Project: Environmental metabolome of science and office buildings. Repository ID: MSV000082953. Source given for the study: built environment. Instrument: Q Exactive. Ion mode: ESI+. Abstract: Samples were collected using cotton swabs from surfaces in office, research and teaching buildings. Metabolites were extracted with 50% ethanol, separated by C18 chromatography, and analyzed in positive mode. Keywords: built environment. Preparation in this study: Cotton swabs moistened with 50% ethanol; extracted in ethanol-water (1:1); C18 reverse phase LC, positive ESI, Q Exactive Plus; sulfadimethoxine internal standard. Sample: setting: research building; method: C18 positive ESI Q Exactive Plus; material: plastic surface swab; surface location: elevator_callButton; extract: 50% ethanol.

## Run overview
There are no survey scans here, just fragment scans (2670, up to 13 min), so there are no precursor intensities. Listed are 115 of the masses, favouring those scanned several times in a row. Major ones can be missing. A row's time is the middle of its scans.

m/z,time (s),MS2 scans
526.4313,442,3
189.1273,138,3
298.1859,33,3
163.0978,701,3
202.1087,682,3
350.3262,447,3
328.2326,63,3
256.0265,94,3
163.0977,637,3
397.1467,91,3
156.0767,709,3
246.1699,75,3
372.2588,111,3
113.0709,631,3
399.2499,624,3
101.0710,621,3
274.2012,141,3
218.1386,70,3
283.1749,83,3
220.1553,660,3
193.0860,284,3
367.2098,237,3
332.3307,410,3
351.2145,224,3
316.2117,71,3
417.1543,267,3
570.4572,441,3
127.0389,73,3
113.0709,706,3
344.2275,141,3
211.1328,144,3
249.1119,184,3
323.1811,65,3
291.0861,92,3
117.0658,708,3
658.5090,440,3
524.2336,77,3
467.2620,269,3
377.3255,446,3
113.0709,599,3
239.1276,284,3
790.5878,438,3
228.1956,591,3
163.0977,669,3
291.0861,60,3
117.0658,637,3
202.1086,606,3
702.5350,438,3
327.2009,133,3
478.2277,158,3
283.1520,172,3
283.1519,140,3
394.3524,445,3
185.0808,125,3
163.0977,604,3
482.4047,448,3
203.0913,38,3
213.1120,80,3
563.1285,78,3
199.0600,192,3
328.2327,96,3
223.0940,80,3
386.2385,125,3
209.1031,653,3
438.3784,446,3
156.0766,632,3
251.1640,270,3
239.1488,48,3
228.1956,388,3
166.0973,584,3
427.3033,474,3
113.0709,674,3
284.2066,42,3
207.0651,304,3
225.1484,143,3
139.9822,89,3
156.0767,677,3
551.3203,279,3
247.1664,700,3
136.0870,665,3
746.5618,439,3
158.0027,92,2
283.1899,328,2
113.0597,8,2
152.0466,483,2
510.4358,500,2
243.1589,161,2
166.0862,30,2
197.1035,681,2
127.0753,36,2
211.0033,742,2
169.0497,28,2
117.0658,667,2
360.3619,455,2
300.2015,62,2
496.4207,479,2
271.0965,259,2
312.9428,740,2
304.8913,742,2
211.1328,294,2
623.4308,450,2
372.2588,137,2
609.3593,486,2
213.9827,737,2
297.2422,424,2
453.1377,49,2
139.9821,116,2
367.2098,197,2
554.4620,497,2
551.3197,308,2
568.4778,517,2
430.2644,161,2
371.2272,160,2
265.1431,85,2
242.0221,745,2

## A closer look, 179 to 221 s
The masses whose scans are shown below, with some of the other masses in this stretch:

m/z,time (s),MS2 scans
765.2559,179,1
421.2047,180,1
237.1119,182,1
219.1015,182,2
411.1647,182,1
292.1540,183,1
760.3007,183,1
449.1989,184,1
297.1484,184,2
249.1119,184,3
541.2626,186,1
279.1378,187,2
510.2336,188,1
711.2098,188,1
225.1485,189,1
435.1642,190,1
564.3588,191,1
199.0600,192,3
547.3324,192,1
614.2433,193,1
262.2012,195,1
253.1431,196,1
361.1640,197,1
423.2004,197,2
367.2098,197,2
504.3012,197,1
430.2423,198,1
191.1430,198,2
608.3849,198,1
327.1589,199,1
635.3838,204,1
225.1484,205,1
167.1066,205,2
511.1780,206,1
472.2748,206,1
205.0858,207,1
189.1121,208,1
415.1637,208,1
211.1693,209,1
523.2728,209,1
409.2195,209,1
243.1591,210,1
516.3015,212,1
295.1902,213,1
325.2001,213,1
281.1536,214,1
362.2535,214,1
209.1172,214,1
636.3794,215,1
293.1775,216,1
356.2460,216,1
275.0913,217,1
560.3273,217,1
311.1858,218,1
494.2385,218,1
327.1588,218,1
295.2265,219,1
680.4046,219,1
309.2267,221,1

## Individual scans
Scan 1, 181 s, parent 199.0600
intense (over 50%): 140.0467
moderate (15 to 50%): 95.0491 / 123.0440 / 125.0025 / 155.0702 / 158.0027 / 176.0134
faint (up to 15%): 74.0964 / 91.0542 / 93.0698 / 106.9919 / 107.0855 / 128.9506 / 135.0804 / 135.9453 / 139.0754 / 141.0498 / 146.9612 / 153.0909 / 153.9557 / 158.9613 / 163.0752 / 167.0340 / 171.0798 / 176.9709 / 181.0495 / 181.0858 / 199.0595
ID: Likely formula C9H10O5 ([M+H]+, ion C9H11O5+). Class: Benzene and substituted derivatives.
Peak assignments:
- 91.0542 C7H7+ (loss of C2H4O5)
- 93.0698 C7H9+ (loss of C2H2O5)
- 95.0491 C6H7O+ (loss of C3H4O4)
- 123.0440 C7H7O2+ (loss of C2H4O3)
- 140.0467 C7H8O3+•
- 155.0702 C8H11O3+ (loss of CO2)
- 181.0495 C9H9O4+ (loss of H2O)
- 199.0595 precursor

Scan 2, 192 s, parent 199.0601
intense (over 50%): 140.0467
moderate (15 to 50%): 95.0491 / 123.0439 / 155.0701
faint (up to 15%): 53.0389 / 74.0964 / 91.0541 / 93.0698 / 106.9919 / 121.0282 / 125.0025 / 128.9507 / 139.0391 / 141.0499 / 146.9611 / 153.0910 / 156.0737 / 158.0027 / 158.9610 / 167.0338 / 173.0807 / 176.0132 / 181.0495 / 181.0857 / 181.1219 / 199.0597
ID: Level 2: Syringic acid | C9H10O5 | [M+H]+ | COc1cc(C(=O)O)cc(OC)c1O. Class: Benzenoids > Benzene and substituted derivatives.
Peak assignments:
- 53.0389 C4H5+ (loss of C5H6O5)
- 95.0491 C6H7O+ (loss of C3H4O4)
- 121.0282 C7H5O2+ (loss of C2H6O3)
- 123.0439 C7H7O2+ (loss of C2H4O3)
- 140.0467 C7H8O3+•
- 155.0701 C8H11O3+ (loss of CO2)
- 167.0338 C8H7O4+ (loss of CH4O)
- 181.0495 C9H9O4+ (loss of H2O)
- 199.0597 precursor

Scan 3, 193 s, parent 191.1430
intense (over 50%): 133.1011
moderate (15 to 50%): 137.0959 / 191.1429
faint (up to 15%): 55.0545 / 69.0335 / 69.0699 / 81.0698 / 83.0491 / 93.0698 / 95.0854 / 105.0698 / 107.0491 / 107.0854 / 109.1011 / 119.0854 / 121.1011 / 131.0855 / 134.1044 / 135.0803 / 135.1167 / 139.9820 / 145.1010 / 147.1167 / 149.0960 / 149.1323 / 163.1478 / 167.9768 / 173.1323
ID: The ion is C13H19O+. May be an in-source fragment.
Peak assignments:
- 69.0335 C4H5O+ (loss of C9H14)
- 107.0854 C8H11+ (loss of C5H8O)
- 109.1011 C8H13+ (loss of C5H6O)
- 121.1011 C9H13+ (loss of C4H6O)
- 131.0855 C10H11+ (loss of C3H8O)
- 133.1011 C10H13+ (loss of C3H6O)
- 135.0803 C9H11O+ (loss of C4H8)
- 137.0959 C9H13O+ (loss of C4H6)
- 149.1323 C11H17+ (loss of C2H2O)
- 173.1323 C13H17+ (loss of H2O)
- 191.1429 precursor

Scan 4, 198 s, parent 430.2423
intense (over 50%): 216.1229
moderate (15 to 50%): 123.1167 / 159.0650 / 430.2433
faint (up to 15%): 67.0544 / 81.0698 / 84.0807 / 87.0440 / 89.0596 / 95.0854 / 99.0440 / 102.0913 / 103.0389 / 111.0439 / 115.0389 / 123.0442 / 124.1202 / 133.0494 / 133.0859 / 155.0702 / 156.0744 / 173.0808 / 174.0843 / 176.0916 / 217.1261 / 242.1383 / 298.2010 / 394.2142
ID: Likely COC(=O)CCC(=O)OCCN1C(C)(C)CC(OC(=O)CCC(=O)OC)CC1(C)C (C21H35NO8, [M+H]+).
Ranked candidates for C21H35NO8 [M+H]+:
- COC(=O)CCC(=O)OCCN1C(C)(C)CC(OC(=O)CCC(=O)OC)CC1(C)C (77%)
- other (23%)
Peak assignments:
- 81.0698 C6H9+
- 84.0807 C5H10N+ tetrahydropyridinium (piperidine type)
- 87.0440 C4H7O2+ from *CCC(=O)OC
- 89.0596 C4H9O2+ from *CCC(=O)OC
- 102.0913 C5H12NO+
- 115.0389 C5H7O3+ from *C(=O)CCC(=O)OC
- 123.1167 C9H15+
- 159.0650 C7H11O4+ from *CCOC(=O)CCC(=O)OC
- 173.0808 C8H13O4+
- 176.0916 C7H14NO4+
- 216.1229 C10H18NO4+
- 242.1383 C12H20NO4+ (loss of C9H16O4)
- 430.2433 precursor

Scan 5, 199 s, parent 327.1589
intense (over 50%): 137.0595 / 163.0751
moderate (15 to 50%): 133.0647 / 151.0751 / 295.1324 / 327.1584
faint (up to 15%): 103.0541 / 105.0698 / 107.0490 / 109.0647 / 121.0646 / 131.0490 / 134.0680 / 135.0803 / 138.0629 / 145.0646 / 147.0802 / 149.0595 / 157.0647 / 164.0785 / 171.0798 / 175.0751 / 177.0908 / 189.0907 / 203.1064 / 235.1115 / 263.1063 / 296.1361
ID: The ion is C20H23O4+.
Peak assignments:
- 103.0541 C8H7+
- 121.0646 C8H9O+
- 131.0490 C9H7O+ (loss of C11H16O3)
- 133.0647 C9H9O+ (loss of C11H14O3)
- 135.0803 C9H11O+ (loss of C11H12O3)
- 137.0595 C8H9O2+ (loss of C12H14O2)
- 145.0646 C10H9O+ (loss of C10H14O3)
- 151.0751 C9H11O2+ (loss of C11H12O2)
- 163.0751 C10H11O2+ (loss of C10H12O2)
- 263.1063 C18H15O2+
- 295.1324 C19H19O3+ (loss of CH4O)
- 327.1584 precursor

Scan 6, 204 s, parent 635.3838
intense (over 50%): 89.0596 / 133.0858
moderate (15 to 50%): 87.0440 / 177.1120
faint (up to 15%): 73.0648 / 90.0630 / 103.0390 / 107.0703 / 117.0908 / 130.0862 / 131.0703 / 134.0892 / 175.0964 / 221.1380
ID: Likely HO-PEG14-OH, OCCOCCOCCOCCOCCOCCOCCOCCOCCOCCOCCOCCOCCOCCO (C28H58O15, [M+H]+). Class: Organooxygen compounds.
Ranked candidates for C28H58O15 [M+H]+:
- HO-PEG14-OH, OCCOCCOCCOCCOCCOCCOCCOCCOCCOCCOCCOCCOCCOCCO (83%)
- other (17%)
Peak assignments:
- 87.0440 C4H7O2+
- 89.0596 C4H9O2+ from *CCOCCO
- 103.0390 C4H7O3+
- 131.0703 C6H11O3+
- 133.0858 C6H13O3+ from *CCOCCOCCO
- 177.1120 C8H17O4+ from *CCOCCOCCOCCO

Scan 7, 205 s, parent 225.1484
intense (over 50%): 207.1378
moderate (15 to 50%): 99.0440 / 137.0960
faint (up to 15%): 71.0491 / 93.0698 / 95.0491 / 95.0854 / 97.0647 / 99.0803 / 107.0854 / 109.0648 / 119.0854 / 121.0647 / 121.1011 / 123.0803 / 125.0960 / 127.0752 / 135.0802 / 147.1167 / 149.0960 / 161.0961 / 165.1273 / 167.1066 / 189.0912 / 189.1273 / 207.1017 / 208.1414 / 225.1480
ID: Likely formula C13H20O3 ([M+H]+, ion C13H21O3+).
Peak assignments:
- 71.0491 C4H7O+ (loss of C9H14O2)
- 93.0698 C7H9+ (loss of C6H12O3)
- 99.0440 C5H7O2+ (loss of C8H14O)
- 107.0854 C8H11+ (loss of C5H10O3)
- 119.0854 C9H11+ (loss of C4H10O3)
- 123.0803 C8H11O+ (loss of C5H10O2)
- 127.0752 C7H11O2+ (loss of C6H10O)
- 137.0960 C9H13O+ (loss of C4H8O2)
- 147.1167 C11H15+ (loss of C2H6O3)
- 149.0960 C10H13O+ (loss of C3H8O2)
- 165.1273 C11H17O+ (loss of C2H4O2)
- 167.1066 C10H15O2+ (loss of C3H6O)
- 189.1273 C13H17O+ (loss of 2 H2O)
- 207.1378 C13H19O2+ (loss of H2O)
- 225.1480 precursor

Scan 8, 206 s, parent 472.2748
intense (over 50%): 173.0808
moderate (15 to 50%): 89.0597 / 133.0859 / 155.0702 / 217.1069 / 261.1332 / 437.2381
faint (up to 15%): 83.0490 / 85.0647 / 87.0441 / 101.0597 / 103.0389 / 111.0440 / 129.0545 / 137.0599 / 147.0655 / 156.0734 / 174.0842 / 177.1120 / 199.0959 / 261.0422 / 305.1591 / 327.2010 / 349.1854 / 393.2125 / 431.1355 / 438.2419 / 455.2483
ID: Tentatively O=C(O)CCCCC(=O)OCCOCCOCCOCCOCCOCCOCCO or a related isomer (C20H38O11, [M+NH4]+).
Ranked candidates for C20H38O11 [M+NH4]+:
- O=C(O)CCCCC(=O)OCCOCCOCCOCCOCCOCCOCCO (42%)
- other (58%)
Peak assignments:
- 89.0597 C4H9O2+
- 101.0597 C5H9O2+
- 103.0389 C4H7O3+
- 111.0440 C6H7O2+
- 133.0859 C6H13O3+
- 155.0702 C8H11O3+
- 173.0808 C8H13O4+
- 177.1120 C8H17O4+
- 217.1069 C10H17O5+
- 327.2010 C14H31O8+ (loss of C6H11NO3)
- 437.2381 C20H37O10+ (loss of H2O + NH3)
- 455.2483 C20H39O11+ (loss of NH3)

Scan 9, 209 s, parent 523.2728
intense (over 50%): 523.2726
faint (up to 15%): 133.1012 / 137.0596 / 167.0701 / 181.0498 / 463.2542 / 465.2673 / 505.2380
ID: Ion formula probably C22H44NaO12+. This ion alone may not settle the call.
Peak assignments:
- 133.1012 C10H13+
- 137.0596 C8H9O2+
- 167.0701 C9H11O3+
- 181.0498 C9H9O4+
- 463.2542 C22H39O10+
- 465.2673 C20H42NaO10+ (loss of C2H2O2)
- 523.2726 precursor

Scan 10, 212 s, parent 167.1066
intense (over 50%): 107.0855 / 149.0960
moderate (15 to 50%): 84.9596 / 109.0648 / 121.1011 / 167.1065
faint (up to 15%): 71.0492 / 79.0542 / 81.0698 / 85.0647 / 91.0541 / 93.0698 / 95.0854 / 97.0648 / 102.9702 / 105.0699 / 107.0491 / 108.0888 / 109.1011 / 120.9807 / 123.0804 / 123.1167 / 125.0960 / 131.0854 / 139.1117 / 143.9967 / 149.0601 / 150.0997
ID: The ion is C10H15O2+.
Peak assignments:
- 79.0542 C6H7+ (loss of C4H8O2)
- 81.0698 C6H9+ (loss of C4H6O2)
- 85.0647 C5H9O+ (loss of C5H6O)
- 93.0698 C7H9+ (loss of C3H6O2)
- 95.0854 C7H11+ (loss of C3H4O2)
- 105.0699 C8H9+ (loss of C2H6O2)
- 107.0855 C8H11+ (loss of C2H4O2)
- 109.0648 C7H9O+ (loss of C3H6O)
- 109.1011 C8H13+ (loss of C2H2O2)
- 121.1011 C9H13+ (loss of CH2O2)
- 123.1167 C9H15+ (loss of CO2)
- 125.0960 C8H13O+ (loss of C2H2O)
- 131.0854 C10H11+ (loss of 2 H2O)
- 139.1117 C9H15O+ (loss of CO)
- 149.0960 C10H13O+ (loss of H2O)
- 167.1065 precursor

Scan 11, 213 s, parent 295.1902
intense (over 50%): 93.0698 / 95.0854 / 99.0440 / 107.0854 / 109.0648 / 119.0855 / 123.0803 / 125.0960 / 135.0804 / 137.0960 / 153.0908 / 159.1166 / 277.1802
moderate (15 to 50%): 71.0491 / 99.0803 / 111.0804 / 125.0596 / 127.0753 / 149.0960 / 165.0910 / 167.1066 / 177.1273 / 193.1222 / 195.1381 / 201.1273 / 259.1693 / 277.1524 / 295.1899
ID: Likely formula C17H26O4 ([M+H]+, ion C17H27O4+).
Peak assignments:
- 71.0491 C4H7O+
- 93.0698 C7H9+
- 95.0854 C7H11+
- 99.0440 C5H7O2+ (loss of C12H20O2)
- 99.0803 C6H11O+ (loss of C11H16O3)
- 107.0854 C8H11+ (loss of C9H16O4)
- 109.0648 C7H9O+ (loss of C10H18O3)
- 111.0804 C7H11O+ (loss of C10H16O3)
- 119.0855 C9H11+ (loss of C8H16O4)
- 123.0803 C8H11O+ (loss of C9H16O3)
- 125.0596 C7H9O2+ (loss of C10H18O2)
- 125.0960 C8H13O+ (loss of C9H14O3)
- 127.0753 C7H11O2+ (loss of C10H16O2)
- 135.0804 C9H11O+ (loss of C8H16O3)
- 137.0960 C9H13O+ (loss of C8H14O3)
- 149.0960 C10H13O+ (loss of C7H14O3)
- 153.0908 C9H13O2+ (loss of C8H14O2)
- 159.1166 C12H15+ (loss of C5H12O4)
- 165.0910 C10H13O2+ (loss of C7H14O2)
- 167.1066 C10H15O2+ (loss of C7H12O2)
- 177.1273 C12H17O+ (loss of C5H10O3)
- 193.1222 C12H17O2+ (loss of C5H10O2)
- 195.1381 C12H19O2+ (loss of C5H8O2)
- 201.1273 C14H17O+
- 259.1693 C17H23O2+ (loss of 2 H2O)
- 277.1802 C17H25O3+ (loss of H2O)
- 295.1899 precursor

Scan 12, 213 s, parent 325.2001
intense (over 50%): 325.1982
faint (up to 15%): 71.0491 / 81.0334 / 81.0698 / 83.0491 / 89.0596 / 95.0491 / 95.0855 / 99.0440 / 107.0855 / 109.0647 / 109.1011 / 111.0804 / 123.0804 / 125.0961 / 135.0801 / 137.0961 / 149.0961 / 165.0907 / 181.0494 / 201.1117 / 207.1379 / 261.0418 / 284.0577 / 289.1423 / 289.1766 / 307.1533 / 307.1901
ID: Neutral losses: H2O to 307.1901. By mass alone: 149.0961 C10H13O+, 137.0961 C9H13O+, 135.0801 C9H11O+, 125.0961 C8H13O+, 123.0804 C8H11O+, 111.0804 C7H11O+, 109.1011 C8H13+, 109.0647 C7H9O+, 107.0855 C8H11+, 99.0440 C5H7O2+, 95.0855 C7H11+, 95.0491 C6H7O+, 89.0596 C4H9O2+, 83.0491 C5H7O+, 81.0698 C6H9+, 81.0334 C5H5O+, 71.0491 C4H7O+. Possible markers: 89.0596 (polyethylene glycol unit).

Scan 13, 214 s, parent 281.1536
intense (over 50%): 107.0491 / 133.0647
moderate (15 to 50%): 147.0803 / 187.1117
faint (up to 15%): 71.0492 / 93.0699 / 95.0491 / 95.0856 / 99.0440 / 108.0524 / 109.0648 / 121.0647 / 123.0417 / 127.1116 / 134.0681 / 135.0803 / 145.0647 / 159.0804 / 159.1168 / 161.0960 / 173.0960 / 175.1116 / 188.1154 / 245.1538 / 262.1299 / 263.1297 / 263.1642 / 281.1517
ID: The ion is C19H21O2+.
Peak assignments:
- 107.0491 C7H7O+ (loss of C12H14O)
- 121.0647 C8H9O+ (loss of C11H12O)
- 133.0647 C9H9O+ (loss of C10H12O)
- 147.0803 C10H11O+ (loss of C9H10O)
- 161.0960 C11H13O+ (loss of C8H8O)
- 187.1117 C13H15O+ (loss of C6H6O)
- 281.1517 precursor

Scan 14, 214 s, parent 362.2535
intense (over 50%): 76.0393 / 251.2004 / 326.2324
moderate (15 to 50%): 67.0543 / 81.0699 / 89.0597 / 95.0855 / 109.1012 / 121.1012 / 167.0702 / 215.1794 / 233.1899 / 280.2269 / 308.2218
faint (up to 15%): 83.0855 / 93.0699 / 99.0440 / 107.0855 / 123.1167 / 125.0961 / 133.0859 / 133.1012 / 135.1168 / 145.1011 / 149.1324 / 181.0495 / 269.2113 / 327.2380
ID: Likely formula C18H35NO6 ([M+H]+, ion C18H36NO6+). Class: Carboxylic acids and derivatives.
Ranked candidates for C18H35NO6 [M+H]+:
- O=C(O)CNC(=O)CCCCCCCC(O)C(O)CCCCCCO (in silico) (16%)
- other (84%)
Peak assignments:
- 67.0543 C5H7+
- 76.0393 C2H6NO2+
- 81.0699 C6H9+
- 83.0855 C6H11+
- 89.0597 C4H9O2+
- 93.0699 C7H9+
- 95.0855 C7H11+
- 99.0440 C5H7O2+
- 107.0855 C8H11+
- 109.1012 C8H13+
- 121.1012 C9H13+
- 123.1167 C9H15+
- 125.0961 C8H13O+
- 133.0859 C6H13O3+
- 133.1012 C10H13+
- 135.1168 C10H15+
- 145.1011 C11H13+
- 149.1324 C11H17+
- 167.0702 C9H11O3+
- 181.0495 C9H9O4+
- 215.1794 C16H23+
- 233.1899 C16H25O+
- 251.2004 C16H27O2+
- 269.2113 C16H29O3+ (loss of C2H7NO3)
- 280.2269 C17H30NO2+
- 308.2218 C18H30NO3+ (loss of 3 H2O)
- 326.2324 C18H32NO4+ (loss of 2 H2O)

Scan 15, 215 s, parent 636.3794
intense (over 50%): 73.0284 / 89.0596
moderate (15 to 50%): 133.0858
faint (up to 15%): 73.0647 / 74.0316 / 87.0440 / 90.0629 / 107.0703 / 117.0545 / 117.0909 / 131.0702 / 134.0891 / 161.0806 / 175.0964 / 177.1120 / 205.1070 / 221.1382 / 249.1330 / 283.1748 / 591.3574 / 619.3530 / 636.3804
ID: Likely formula C27H54O15 ([M+NH4]+, ion C27H58NO15+). Class: Carboxylic acids and derivatives.
Ranked candidates for C27H54O15 [M+NH4]+:
- O=C(O)CCOCCOCCOCCOCCOCCOCCOCCOCCOCCOCCOCCOCCO (16%)
- O=COCCOCCOCCOCCOCCOCCOCCOCCOCCOCCOCCOCCOCCO (in silico) (11%)
- COC(=O)COCCOCCOCCOCCOCCOCCOCCOCCOCCOCCOCCOCCO (7%)
- other (66%)
Peak assignments:
- 73.0284 C3H5O2+
- 87.0440 C4H7O2+
- 89.0596 C4H9O2+
- 133.0858 C6H13O3+
- 177.1120 C8H17O4+
- 205.1070 C9H17O5+
- 636.3804 precursor

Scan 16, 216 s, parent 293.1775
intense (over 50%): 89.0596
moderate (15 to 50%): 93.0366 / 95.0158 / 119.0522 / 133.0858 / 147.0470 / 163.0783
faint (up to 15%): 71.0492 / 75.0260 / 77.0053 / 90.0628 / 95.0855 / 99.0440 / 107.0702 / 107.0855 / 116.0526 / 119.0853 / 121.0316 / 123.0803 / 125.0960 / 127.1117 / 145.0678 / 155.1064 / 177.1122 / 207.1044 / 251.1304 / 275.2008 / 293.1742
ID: Tentative formulas, best first: C14H29O4S+ 0.84. If right, neutral C14H28O4S, [M+H]+. Assuming C14H29O4S+: peaks explained: 207.1044 C9H19O3S+, 163.0783 C7H15O2S+, 147.0470 C6H11O2S+, 127.1117 C8H15O+, 119.0522 C5H11OS+, 95.0158 C2H7O2S+, 93.0366 C3H9OS+, 75.0260 C3H7S+.

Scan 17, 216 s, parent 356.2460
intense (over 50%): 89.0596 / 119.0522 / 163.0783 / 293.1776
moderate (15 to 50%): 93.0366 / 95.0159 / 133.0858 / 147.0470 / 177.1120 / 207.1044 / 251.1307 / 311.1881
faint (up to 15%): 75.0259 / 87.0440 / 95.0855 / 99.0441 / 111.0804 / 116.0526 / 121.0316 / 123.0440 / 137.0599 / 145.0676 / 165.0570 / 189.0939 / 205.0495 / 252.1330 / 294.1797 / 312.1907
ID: Neutral losses: C2H7N to 311.1881. By mass alone: 137.0599 C8H9O2+, 133.0858 C6H13O3+, 123.0440 C7H7O2+, 99.0441 C5H7O2+, 89.0596 C4H9O2+. Possible markers: 133.0858 (polyethylene glycol unit), 89.0596 (polyethylene glycol unit).

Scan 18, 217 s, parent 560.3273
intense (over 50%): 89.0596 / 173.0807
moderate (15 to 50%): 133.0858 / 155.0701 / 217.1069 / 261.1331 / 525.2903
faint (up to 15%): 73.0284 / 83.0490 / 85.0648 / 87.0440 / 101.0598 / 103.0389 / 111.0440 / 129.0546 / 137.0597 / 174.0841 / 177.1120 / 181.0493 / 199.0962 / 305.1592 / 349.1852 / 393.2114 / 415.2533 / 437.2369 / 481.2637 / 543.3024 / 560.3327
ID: Tentatively O=C(O)CCCCC(=O)OCCOCCOCCOCCOCCOCCOCCOCCOCCO or a related isomer (C24H46O13, [M+NH4]+).
Ranked candidates for C24H46O13 [M+NH4]+:
- O=C(O)CCCCC(=O)OCCOCCOCCOCCOCCOCCOCCOCCOCCO (41%)
- other (59%)
Peak assignments:
- 87.0440 C4H7O2+
- 89.0596 C4H9O2+
- 111.0440 C6H7O2+
- 129.0546 C6H9O3+
- 133.0858 C6H13O3+
- 155.0701 C8H11O3+
- 173.0807 C8H13O4+
- 177.1120 C8H17O4+
- 217.1069 C10H17O5+
- 261.1331 C12H21O6+
- 305.1592 C14H25O7+
- 415.2533 C18H39O10+ (loss of C6H11NO3)
- 525.2903 C24H45O12+ (loss of H2O + NH3)
- 560.3327 precursor

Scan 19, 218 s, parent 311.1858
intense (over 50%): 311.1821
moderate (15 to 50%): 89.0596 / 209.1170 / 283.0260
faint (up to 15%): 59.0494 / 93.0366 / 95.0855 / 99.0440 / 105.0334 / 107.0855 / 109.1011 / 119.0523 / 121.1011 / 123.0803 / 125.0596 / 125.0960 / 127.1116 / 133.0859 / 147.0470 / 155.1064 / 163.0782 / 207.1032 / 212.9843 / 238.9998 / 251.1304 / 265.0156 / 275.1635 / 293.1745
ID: Neutral losses: H2O to 293.1745, 2 H2O to 275.1635. By mass alone: 155.1064 C9H15O2+, 133.0859 C6H13O3+, 127.1116 C8H15O+, 125.0960 C8H13O+, 125.0596 C7H9O2+, 123.0803 C8H11O+, 121.1011 C9H13+, 109.1011 C8H13+, 107.0855 C8H11+, 99.0440 C5H7O2+, 95.0855 C7H11+, 89.0596 C4H9O2+, 59.0494 C3H7O+. Possible markers: 133.0859 (polyethylene glycol unit), 89.0596 (polyethylene glycol unit).

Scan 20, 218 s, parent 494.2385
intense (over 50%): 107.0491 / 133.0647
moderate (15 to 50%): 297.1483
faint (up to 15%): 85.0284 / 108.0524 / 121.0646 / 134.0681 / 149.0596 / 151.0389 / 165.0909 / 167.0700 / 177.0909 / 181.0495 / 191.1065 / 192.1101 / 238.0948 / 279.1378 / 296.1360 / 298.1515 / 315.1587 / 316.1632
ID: C25H32O9, seen as [M+NH4]+. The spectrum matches 1,7-bis(4-hydroxyphenyl)-5-[(2R,3R,4S,5S,6R)-3,4,5-trihydroxy-6-(hydroxymethyl)oxan-2-yl]oxyheptan-3-one, O=C(CCc1ccc(O)cc1)CC(CCc1ccc(O)cc1)OC1OC(CO)C(O)C(O)C1O (MSI level 2). Isomers are not excluded. Compound class: Phenylpropanoids and polyketides > Diarylheptanoids.
Peak assignments:
- 85.0284 C4H5O2+
- 107.0491 C7H7O+
- 121.0646 C8H9O+
- 133.0647 C9H9O+
- 149.0596 C9H9O2+
- 165.0909 C10H13O2+
- 177.0909 C11H13O2+
- 191.1065 C12H15O2+
- 297.1483 C19H21O3+ (loss of C6H15NO6)
- 315.1587 C19H23O4+ (loss of C6H13NO5)

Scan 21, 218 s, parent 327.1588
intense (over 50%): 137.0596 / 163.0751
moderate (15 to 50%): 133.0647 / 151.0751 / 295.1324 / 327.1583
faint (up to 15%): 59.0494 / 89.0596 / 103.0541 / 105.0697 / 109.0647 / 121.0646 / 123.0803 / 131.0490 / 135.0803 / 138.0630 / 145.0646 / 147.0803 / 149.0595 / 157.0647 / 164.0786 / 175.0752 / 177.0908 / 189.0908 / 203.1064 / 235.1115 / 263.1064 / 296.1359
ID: The ion is C20H23O4+.
Peak assignments:
- 121.0646 C8H9O+
- 131.0490 C9H7O+ (loss of C11H16O3)
- 133.0647 C9H9O+ (loss of C11H14O3)
- 135.0803 C9H11O+ (loss of C11H12O3)
- 137.0596 C8H9O2+ (loss of C12H14O2)
- 145.0646 C10H9O+ (loss of C10H14O3)
- 151.0751 C9H11O2+ (loss of C11H12O2)
- 163.0751 C10H11O2+ (loss of C10H12O2)
- 263.1064 C18H15O2+
- 295.1324 C19H19O3+ (loss of CH4O)
- 327.1583 precursor

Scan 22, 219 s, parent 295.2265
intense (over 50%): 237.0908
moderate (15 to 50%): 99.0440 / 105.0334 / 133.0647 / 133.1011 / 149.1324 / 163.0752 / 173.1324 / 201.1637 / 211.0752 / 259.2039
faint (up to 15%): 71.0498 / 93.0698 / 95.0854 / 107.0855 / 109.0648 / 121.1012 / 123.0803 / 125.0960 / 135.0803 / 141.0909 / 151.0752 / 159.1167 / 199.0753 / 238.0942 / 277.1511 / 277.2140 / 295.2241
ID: Likely formula C18H30O3 ([M+H]+, ion C18H31O3+).

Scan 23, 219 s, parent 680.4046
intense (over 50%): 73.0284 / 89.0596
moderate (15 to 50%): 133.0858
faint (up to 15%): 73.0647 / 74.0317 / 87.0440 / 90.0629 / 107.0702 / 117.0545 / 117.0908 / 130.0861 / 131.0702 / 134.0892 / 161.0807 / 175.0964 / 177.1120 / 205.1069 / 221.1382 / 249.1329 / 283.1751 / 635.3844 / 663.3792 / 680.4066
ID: Likely formula C29H58O16 ([M+NH4]+, ion C29H62NO16+). Class: Carboxylic acids and derivatives.
Ranked candidates for C29H58O16 [M+NH4]+:
- O=COCCOCCOCCOCCOCCOCCOCCOCCOCCOCCOCCOCCOCCOCCO (in silico) (18%)
- O=C(O)CCOCCOCCOCCOCCOCCOCCOCCOCCOCCOCCOCCOCCOCCO (7%)
- COC(=O)COCCOCCOCCOCCOCCOCCOCCOCCOCCOCCOCCOCCOCCO (4%)
- other (71%)
Peak assignments:
- 73.0284 C3H5O2+
- 87.0440 C4H7O2+
- 89.0596 C4H9O2+
- 133.0858 C6H13O3+
- 177.1120 C8H17O4+
- 205.1069 C9H17O5+
- 680.4066 precursor

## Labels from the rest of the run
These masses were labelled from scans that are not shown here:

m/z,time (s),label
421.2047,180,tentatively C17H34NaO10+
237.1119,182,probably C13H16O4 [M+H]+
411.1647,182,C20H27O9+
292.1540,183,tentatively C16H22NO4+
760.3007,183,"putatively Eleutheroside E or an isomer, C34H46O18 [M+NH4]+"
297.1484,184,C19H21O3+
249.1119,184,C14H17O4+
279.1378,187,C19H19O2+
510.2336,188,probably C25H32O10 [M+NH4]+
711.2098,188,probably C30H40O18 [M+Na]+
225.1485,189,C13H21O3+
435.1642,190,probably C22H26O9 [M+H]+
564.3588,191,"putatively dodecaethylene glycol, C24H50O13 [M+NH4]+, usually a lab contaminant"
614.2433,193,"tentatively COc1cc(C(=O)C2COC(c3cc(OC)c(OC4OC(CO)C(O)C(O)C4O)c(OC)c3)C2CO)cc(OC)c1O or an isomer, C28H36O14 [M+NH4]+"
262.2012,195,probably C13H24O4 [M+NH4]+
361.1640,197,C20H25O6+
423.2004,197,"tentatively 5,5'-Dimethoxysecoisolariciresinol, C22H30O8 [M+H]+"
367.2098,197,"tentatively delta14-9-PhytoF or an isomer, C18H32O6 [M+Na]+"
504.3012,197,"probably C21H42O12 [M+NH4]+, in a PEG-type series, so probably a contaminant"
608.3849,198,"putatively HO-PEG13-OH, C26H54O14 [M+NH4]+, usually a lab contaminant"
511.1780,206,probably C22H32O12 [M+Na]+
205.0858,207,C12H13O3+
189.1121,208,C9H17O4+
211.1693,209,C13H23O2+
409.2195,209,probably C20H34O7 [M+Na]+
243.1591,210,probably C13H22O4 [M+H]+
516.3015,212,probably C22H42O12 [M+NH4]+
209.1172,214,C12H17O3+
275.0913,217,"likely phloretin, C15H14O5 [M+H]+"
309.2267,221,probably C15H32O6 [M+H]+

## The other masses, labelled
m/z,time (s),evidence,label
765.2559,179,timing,probably [M+Na]+ of the molecule that gives 760.3007 (putatively Eleutheroside E or an isomer)
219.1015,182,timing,probably [M+H-H2O]+ of the molecule that gives 237.1119 (C13H16O4)
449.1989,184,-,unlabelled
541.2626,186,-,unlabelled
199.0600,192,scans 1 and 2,"putatively Syringic acid, C9H10O5 [M+H]+"
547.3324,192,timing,"probably [M+H]+ of the molecule that gives 564.3588 (putatively dodecaethylene glycol), usually a lab contaminant"
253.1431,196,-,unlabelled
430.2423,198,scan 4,"likely COC(=O)CCC(=O)OCCN1C(C)(C)CC(OC(=O)CCC(=O)OC)CC1(C)C, C21H35NO8 [M+H]+, usually a lab contaminant"
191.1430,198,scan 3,C13H19O+
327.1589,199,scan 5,C20H23O4+
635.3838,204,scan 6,"likely HO-PEG14-OH, C28H58O15 [M+H]+, usually a lab contaminant"
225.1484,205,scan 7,probably C13H20O3 [M+H]+
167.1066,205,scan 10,C10H15O2+
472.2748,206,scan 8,"tentatively O=C(O)CCCCC(=O)OCCOCCOCCOCCOCCOCCOCCO or an isomer, C20H38O11 [M+NH4]+, usually a lab contaminant"
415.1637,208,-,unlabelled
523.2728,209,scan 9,tentatively C22H44NaO12+
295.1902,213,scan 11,probably C17H26O4 [M+H]+
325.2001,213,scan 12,unlabelled
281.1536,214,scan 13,C19H21O2+
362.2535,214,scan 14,probably C18H35NO6 [M+H]+
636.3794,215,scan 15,"probably C27H54O15 [M+NH4]+, in a PEG-type series, so probably a contaminant"
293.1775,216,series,"likely a PEG-type polymer or detergent, in a series 44.026 Da apart in neutral mass"
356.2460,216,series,"likely a PEG-type polymer or detergent, in a series 44.026 Da apart in neutral mass"
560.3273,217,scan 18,"tentatively O=C(O)CCCCC(=O)OCCOCCOCCOCCOCCOCCOCCOCCOCCO or an isomer, C24H46O13 [M+NH4]+, usually a lab contaminant"
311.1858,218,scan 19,unlabelled
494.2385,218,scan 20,"putatively 1,7-bis(4-hydroxyphenyl)-5-[(2R,3R,4S,5S,6R)-3,4,5-trihydroxy-6-(hydroxymethyl)oxan-2-yl]oxyheptan-3-one or an isomer, C25H32O9 [M+NH4]+"
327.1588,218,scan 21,C20H23O4+
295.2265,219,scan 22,probably C18H30O3 [M+H]+
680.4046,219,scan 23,"probably C29H58O16 [M+NH4]+, in a PEG-type series, so probably a contaminant"

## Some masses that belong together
- At 182 s, 2 masses probably come from one molecule, C13H16O4: 237.1119 [M+H]+ and 219.1015 [M+H-H2O]+.
- At 183 s, 2 masses probably come from one molecule, putatively Eleutheroside E or an isomer (C34H46O18): 760.3007 [M+NH4]+ and 765.2559 [M+Na]+.
- At 191 s, 2 masses probably come from one molecule, putatively dodecaethylene glycol (C24H50O13), usually a lab contaminant: 564.3588 [M+NH4]+ and 547.3324 [M+H]+.